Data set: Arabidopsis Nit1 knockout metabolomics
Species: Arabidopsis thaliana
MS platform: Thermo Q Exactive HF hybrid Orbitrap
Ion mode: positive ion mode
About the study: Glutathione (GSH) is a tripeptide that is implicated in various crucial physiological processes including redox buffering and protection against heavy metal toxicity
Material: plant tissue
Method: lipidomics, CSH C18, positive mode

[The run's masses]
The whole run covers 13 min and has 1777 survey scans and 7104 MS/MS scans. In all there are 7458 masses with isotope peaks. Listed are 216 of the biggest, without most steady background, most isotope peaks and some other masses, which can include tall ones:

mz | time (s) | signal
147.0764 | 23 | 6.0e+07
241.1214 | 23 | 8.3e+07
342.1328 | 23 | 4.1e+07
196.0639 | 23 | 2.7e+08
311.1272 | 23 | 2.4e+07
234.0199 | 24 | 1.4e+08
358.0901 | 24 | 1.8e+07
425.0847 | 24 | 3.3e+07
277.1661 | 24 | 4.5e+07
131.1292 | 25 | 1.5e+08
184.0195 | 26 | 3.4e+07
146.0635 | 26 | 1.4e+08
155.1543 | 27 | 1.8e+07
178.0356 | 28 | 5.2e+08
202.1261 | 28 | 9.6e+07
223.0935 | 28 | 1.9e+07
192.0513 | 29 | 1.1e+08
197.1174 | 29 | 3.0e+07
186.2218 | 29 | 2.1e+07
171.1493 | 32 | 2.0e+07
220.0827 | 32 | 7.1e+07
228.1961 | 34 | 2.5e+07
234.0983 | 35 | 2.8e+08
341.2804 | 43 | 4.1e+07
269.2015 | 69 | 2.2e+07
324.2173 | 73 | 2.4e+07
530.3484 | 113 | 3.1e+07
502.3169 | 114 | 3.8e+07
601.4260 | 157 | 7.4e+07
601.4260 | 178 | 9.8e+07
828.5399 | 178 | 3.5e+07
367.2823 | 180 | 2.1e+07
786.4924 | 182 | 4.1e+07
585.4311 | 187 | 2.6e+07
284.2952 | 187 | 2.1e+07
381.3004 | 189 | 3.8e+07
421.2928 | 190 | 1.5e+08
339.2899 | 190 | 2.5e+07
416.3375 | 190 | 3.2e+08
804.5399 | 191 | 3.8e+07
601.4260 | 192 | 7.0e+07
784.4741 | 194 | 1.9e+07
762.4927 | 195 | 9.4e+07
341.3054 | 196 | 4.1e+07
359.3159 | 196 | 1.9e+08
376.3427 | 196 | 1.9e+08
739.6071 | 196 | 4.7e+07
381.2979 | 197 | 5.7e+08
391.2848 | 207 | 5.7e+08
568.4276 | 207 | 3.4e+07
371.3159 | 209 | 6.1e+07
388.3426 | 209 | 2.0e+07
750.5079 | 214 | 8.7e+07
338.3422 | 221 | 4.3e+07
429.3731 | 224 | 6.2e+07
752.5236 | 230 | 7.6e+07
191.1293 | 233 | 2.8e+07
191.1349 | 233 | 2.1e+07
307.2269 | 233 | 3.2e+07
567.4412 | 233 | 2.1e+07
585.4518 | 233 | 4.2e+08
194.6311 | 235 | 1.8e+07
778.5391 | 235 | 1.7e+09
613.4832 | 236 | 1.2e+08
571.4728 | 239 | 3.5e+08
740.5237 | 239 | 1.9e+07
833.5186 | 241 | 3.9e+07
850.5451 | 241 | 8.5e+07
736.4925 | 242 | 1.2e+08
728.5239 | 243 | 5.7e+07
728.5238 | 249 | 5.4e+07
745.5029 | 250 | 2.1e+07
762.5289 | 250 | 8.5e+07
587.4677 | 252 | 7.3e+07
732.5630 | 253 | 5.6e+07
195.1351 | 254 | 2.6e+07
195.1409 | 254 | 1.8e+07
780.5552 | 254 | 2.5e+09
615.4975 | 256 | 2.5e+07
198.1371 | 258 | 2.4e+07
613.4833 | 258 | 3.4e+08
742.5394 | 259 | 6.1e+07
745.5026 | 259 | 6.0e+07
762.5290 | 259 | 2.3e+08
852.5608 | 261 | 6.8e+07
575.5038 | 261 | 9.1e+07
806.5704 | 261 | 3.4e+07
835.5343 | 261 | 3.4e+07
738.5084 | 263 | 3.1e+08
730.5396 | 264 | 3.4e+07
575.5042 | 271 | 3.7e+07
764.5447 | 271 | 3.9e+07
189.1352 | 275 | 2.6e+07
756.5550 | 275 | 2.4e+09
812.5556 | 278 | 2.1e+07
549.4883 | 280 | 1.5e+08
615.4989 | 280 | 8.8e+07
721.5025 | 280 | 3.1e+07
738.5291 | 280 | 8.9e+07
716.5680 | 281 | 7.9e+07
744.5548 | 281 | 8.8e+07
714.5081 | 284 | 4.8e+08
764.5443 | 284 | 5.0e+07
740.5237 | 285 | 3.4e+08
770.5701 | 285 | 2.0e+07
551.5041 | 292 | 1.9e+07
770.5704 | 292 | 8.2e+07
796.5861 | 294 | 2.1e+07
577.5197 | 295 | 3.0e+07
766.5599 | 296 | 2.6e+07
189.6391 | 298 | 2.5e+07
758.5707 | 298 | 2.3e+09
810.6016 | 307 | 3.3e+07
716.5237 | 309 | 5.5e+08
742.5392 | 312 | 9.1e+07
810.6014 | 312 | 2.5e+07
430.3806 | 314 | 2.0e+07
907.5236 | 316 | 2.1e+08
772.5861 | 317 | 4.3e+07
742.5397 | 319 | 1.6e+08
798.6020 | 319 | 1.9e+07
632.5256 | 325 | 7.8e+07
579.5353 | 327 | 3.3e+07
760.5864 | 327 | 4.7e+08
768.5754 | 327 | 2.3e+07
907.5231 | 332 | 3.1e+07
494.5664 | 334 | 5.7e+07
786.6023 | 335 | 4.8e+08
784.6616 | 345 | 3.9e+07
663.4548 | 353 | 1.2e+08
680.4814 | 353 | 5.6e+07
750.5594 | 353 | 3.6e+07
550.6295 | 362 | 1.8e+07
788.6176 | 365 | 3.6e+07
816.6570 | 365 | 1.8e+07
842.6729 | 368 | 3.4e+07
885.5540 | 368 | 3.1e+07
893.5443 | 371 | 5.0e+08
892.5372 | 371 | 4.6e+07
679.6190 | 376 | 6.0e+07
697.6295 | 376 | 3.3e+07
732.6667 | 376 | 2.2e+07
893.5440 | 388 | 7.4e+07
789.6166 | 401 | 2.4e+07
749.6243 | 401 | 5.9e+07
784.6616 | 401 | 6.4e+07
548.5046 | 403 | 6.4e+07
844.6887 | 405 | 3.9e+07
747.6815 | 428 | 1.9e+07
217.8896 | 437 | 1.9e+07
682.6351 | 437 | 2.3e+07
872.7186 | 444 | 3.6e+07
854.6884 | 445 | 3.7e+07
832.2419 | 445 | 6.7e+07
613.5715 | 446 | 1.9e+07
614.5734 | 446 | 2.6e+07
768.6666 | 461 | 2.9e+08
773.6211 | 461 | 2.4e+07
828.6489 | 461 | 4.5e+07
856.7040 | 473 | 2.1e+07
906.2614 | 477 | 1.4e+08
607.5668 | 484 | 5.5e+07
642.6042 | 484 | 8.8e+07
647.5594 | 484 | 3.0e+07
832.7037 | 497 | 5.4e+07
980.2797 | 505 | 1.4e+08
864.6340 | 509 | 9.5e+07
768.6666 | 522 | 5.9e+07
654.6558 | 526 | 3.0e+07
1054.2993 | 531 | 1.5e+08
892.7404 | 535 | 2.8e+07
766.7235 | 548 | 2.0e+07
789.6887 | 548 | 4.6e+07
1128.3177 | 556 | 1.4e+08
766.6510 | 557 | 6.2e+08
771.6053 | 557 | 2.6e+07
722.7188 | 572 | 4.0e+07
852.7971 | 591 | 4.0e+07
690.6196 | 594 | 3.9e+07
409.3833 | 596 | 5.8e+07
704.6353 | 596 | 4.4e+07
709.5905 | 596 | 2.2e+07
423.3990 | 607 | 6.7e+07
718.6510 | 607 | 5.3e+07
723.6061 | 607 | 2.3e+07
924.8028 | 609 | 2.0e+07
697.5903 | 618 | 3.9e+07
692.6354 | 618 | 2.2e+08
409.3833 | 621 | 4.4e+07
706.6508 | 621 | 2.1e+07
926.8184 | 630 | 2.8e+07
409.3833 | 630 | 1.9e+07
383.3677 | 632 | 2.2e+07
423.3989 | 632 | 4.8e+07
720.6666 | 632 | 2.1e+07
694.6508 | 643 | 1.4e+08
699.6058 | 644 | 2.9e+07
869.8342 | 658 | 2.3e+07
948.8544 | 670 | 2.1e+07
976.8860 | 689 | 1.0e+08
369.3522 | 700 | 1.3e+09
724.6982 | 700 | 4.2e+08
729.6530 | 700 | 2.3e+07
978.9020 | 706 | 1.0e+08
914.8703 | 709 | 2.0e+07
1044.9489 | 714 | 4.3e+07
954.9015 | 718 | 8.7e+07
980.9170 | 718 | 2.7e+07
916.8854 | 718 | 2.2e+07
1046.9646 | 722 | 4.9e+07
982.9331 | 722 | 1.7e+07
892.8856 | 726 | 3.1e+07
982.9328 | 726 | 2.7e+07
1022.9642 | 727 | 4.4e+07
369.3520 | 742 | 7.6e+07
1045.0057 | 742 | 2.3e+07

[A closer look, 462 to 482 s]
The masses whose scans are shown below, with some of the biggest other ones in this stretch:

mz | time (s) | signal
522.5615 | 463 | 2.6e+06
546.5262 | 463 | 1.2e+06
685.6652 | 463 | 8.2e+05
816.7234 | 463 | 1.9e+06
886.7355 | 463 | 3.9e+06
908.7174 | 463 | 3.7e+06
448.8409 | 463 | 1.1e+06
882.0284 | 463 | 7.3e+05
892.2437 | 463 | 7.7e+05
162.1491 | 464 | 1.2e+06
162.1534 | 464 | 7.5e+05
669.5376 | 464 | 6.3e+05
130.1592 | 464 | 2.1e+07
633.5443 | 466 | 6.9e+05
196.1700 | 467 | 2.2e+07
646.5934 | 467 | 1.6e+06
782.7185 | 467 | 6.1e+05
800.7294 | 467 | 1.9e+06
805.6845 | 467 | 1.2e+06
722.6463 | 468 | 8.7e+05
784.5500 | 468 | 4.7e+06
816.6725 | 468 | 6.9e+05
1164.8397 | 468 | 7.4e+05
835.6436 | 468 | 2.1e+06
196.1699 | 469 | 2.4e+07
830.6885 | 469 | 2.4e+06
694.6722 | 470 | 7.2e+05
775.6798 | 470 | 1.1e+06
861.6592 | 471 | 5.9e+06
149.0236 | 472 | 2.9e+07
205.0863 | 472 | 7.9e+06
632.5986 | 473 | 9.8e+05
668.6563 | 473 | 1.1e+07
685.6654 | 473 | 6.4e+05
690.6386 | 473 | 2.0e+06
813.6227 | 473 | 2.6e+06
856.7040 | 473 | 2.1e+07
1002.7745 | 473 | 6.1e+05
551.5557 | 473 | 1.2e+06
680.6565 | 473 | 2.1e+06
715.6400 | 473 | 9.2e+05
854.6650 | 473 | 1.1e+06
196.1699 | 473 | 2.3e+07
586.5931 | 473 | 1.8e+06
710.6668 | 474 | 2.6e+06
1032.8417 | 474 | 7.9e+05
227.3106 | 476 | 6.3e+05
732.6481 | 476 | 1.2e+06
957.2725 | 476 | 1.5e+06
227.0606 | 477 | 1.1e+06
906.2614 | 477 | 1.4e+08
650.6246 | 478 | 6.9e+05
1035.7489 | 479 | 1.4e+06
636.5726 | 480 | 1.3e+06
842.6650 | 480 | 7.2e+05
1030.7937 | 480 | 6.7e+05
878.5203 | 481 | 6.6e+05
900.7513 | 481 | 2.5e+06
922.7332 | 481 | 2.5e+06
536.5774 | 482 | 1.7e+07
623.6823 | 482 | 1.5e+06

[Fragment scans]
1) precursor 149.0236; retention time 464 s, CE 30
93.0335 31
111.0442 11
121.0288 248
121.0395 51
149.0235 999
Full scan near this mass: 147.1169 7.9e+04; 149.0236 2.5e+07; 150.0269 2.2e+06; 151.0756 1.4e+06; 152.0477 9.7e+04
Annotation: The ion is C8H5O3+. Estimated probability 1.00.

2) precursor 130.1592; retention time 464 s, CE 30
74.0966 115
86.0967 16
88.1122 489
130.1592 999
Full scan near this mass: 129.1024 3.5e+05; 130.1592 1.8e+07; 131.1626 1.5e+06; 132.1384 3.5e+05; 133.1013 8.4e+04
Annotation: The ion is C8H20N+. Estimated probability 1.00.

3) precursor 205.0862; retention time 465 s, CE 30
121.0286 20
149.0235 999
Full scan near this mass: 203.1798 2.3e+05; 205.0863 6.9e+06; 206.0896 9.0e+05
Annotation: The ion is C12H13O3+. Estimated probability 0.96.

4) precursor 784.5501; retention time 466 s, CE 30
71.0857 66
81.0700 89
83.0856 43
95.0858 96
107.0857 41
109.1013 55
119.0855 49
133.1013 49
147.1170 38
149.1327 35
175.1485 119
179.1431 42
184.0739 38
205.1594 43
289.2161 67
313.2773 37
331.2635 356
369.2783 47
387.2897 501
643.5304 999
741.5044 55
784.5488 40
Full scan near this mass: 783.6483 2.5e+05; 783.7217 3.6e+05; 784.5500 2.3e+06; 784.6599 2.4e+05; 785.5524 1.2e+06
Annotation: Fragments: 643.5304 C41H71O5+, 387.2897 C25H39O3+, 331.2635 C22H35O2+, 175.1485 C13H19+. The ion is C43H79NO9P+. Estimated probability 0.98.

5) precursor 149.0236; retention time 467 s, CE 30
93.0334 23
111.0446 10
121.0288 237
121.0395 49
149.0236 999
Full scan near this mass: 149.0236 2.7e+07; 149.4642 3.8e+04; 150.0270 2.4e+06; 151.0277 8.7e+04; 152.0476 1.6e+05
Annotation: The ion is C8H5O3+. Estimated probability 1.00.

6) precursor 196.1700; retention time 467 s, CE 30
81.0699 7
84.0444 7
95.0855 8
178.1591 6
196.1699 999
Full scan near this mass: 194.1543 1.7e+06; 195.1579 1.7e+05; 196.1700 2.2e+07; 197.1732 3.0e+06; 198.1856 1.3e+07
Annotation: Fragment formulas: 95.0855 C7H11+, 84.0444 C4H6NO+, 81.0699 C6H9+. The ion is C12H22NO+. Estimated probability 0.99.

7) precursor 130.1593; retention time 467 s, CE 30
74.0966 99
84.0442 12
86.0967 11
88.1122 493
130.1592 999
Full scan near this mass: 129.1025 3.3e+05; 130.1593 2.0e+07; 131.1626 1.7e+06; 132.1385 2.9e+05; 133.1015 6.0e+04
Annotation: The ion is C8H20N+. Estimated probability 1.00.

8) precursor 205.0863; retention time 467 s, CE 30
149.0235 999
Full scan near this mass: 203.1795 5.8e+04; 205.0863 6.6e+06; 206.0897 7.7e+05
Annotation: The ion is C12H13O3+. Estimated probability 1.00.

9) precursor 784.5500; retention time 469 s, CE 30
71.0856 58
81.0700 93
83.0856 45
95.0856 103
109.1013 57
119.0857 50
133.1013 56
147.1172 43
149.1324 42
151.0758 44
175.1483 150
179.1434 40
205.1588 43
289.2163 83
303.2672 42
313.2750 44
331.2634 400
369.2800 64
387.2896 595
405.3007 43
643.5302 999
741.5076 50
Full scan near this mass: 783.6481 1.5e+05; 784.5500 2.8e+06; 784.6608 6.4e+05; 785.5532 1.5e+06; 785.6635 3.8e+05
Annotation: Fragments: 643.5302 C41H71O5+, 387.2896 C25H39O3+, 331.2634 C22H35O2+, 175.1483 C13H19+. The ion is C43H79NO9P+. Estimated probability 0.98. Class: Glycerophospholipids.

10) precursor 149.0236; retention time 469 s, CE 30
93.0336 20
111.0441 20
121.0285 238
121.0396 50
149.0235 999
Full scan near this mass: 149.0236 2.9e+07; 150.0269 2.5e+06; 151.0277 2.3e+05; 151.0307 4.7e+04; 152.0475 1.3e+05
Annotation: The ion is C8H5O3+. Estimated probability 1.00.

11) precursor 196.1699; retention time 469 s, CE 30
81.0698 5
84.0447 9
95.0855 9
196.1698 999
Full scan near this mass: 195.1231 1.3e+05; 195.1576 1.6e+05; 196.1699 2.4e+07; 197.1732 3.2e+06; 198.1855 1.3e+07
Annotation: The ion is C12H22NO+. Estimated probability 1.00.

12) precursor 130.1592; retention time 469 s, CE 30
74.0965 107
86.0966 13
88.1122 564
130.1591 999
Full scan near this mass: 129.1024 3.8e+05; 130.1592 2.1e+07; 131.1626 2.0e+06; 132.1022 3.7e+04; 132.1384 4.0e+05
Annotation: Assigned ions: 88.1122 C5H14N+, 74.0965 C4H12N+. The ion is C8H20N+. Estimated probability 1.00.

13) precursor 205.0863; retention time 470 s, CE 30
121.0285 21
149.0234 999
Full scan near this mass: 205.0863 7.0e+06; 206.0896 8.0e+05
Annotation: The ion is C12H13O3+. Estimated probability 0.97.

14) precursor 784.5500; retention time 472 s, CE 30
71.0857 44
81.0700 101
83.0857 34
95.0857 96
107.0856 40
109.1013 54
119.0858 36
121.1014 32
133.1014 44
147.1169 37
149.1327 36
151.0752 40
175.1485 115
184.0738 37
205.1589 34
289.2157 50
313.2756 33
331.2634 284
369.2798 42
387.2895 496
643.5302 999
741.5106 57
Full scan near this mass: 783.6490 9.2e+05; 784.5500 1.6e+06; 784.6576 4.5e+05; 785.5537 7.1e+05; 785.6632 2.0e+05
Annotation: Assigned ions: 643.5302 C41H71O5+, 387.2895 C25H39O3+. The ion is C43H79NO9P+. Estimated probability 0.98.

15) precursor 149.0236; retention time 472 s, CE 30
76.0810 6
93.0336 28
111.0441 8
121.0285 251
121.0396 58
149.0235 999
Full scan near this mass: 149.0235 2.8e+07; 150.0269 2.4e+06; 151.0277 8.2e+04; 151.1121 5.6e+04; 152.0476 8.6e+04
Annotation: The ion is C8H5O3+. Estimated probability 1.00.

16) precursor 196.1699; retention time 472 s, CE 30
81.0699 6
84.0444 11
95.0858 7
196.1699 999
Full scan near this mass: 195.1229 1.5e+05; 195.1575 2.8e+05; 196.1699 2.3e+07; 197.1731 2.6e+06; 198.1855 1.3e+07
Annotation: The ion is C12H22NO+. Estimated probability 1.00.

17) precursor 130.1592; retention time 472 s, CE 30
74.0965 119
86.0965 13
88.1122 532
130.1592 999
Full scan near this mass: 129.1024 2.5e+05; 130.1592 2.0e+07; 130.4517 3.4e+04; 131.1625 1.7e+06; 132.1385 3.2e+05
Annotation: Fragment formulas: 88.1122 C5H14N+, 74.0965 C4H12N+. The ion is C8H20N+. Estimated probability 1.00.

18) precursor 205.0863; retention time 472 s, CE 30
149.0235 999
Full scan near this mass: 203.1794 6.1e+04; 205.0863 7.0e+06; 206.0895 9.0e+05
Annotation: The ion is C12H13O3+. Estimated probability 0.99.

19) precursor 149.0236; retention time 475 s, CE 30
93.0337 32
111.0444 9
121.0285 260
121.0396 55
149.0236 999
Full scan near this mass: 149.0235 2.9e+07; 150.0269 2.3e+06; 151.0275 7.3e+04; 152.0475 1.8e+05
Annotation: Assigned ions: 121.0285 C7H5O2+, 93.0337 C6H5O+. The ion is C8H5O3+. Estimated probability 1.00.

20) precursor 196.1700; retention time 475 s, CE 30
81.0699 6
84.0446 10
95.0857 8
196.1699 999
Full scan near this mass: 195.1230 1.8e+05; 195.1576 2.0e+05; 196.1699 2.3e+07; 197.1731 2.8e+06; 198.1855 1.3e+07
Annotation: Fragments: 95.0857 C7H11+, 84.0446 C4H6NO+, 81.0699 C6H9+. The ion is C12H22NO+. Estimated probability 1.00.

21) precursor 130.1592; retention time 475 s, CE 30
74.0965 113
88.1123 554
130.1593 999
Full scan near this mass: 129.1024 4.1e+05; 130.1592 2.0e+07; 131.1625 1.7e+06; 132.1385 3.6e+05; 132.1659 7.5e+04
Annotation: The ion is C8H20N+. Estimated probability 1.00.

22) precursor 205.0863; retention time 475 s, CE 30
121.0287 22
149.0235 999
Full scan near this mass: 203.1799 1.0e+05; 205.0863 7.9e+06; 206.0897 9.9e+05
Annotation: The ion is C12H13O3+. Estimated probability 0.97.

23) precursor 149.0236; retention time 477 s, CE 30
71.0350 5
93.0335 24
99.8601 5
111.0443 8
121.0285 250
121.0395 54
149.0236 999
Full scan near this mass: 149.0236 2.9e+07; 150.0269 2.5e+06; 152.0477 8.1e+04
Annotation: Assigned product ions: 121.0285 C7H5O2+, 93.0335 C6H5O+. The ion is C8H5O3+. Estimated probability 1.00.

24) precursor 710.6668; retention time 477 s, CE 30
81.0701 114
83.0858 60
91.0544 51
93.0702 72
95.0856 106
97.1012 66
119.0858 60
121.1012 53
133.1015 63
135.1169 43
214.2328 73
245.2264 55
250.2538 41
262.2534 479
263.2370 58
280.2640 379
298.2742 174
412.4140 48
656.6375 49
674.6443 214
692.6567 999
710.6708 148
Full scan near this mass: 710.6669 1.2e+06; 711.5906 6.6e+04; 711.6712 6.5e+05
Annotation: Assigned ions: 692.6567 C44H86NO4+, 674.6443 C44H84NO3+, 280.2640 C18H34NO+, 262.2534 C18H32N+. Ion C44H88NO5+, likely [M+H]+ of C44H87NO5; structure open. Estimated probability 0.99.

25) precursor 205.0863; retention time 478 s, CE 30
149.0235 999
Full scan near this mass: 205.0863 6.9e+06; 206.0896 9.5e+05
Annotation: The ion is C12H13O3+. Possibly formed in the source. Estimated probability 0.96.

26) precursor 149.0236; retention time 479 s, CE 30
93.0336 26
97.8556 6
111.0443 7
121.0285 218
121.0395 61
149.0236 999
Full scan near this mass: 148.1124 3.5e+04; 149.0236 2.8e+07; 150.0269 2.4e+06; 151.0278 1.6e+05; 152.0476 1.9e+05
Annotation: The ion is C8H5O3+. Estimated probability 1.00.

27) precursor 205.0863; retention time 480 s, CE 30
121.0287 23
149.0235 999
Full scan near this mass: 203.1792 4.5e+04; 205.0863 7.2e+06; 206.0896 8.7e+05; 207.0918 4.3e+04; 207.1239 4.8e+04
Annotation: The ion is C12H13O3+. Possibly formed in the source. Estimated probability 0.97.

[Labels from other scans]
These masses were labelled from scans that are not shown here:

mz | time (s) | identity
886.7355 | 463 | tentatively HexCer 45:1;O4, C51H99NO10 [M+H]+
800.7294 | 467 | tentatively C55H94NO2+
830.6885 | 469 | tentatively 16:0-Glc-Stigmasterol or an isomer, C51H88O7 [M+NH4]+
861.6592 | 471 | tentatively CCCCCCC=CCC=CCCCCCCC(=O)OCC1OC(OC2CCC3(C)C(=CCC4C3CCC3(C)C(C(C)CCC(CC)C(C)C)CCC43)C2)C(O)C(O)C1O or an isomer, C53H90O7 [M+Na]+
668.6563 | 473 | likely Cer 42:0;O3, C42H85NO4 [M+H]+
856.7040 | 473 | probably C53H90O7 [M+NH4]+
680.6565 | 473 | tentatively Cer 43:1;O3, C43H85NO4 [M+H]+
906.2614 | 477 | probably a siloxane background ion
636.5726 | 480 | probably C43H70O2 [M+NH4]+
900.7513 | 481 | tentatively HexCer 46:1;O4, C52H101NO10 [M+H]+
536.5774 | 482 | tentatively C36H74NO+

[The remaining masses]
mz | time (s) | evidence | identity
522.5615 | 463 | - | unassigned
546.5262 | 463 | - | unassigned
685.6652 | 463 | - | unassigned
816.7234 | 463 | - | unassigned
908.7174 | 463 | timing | probably [M+Na]+ of the molecule that gives 886.7355 (tentatively HexCer 45:1;O4)
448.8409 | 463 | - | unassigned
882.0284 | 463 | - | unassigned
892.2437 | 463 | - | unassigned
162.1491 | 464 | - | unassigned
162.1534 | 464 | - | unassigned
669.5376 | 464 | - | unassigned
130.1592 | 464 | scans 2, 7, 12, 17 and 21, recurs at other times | C8H20N+ (perhaps background, or a peak's tail)
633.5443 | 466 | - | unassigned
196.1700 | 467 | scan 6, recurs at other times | C12H22NO+ (perhaps background, or a peak's tail)
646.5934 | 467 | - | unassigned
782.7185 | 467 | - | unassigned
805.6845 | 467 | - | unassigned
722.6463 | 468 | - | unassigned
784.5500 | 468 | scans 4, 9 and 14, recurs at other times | C43H79NO9P+ (perhaps background, or a peak's tail)
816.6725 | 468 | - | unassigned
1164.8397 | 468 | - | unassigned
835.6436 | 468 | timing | probably [M+Na]+ of the molecule that gives 830.6885 (tentatively 16:0-Glc-Stigmasterol or an isomer)
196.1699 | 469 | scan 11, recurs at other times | C12H22NO+ (perhaps background, or a peak's tail)
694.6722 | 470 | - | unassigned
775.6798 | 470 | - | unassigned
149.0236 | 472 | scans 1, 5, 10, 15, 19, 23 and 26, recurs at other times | C8H5O3+ (perhaps background, or a peak's tail)
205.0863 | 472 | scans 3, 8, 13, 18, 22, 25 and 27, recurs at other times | C12H13O3+ (perhaps background, or a peak's tail)
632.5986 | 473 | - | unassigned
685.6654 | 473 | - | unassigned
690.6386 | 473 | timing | probably [M+Na]+ of the molecule that gives 668.6563 (likely Cer 42:0;O3)
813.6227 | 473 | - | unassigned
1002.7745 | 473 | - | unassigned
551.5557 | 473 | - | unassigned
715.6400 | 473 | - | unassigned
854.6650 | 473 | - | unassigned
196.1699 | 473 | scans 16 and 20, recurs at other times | C12H22NO+ (perhaps background, or a peak's tail)
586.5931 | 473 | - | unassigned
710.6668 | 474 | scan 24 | probably C44H87NO5 [M+H]+
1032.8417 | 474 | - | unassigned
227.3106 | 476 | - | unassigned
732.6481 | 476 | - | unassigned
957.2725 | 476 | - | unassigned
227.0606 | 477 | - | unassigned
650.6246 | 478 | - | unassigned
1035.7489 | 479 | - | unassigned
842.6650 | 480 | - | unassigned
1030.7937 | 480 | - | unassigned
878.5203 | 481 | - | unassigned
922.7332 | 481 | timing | probably [M+Na]+ of the molecule that gives 900.7513 (tentatively HexCer 46:1;O4)
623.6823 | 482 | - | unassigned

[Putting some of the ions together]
- At 463 s, 2 masses probably come from one molecule, tentatively HexCer 45:1;O4 (C51H99NO10): 886.7355 [M+H]+ and 908.7174 [M+Na]+.
- At 469 s, 2 masses probably come from one molecule, tentatively 16:0-Glc-Stigmasterol or an isomer (C51H88O7): 830.6885 [M+NH4]+ and 835.6436 [M+Na]+.
- At 473 s, 2 masses probably come from one molecule, likely Cer 42:0;O3 (C42H85NO4): 668.6563 [M+H]+ and 690.6386 [M+Na]+.
- At 481 s, 2 masses probably come from one molecule, tentatively HexCer 46:1;O4 (C52H101NO10): 900.7513 [M+H]+ and 922.7332 [M+Na]+.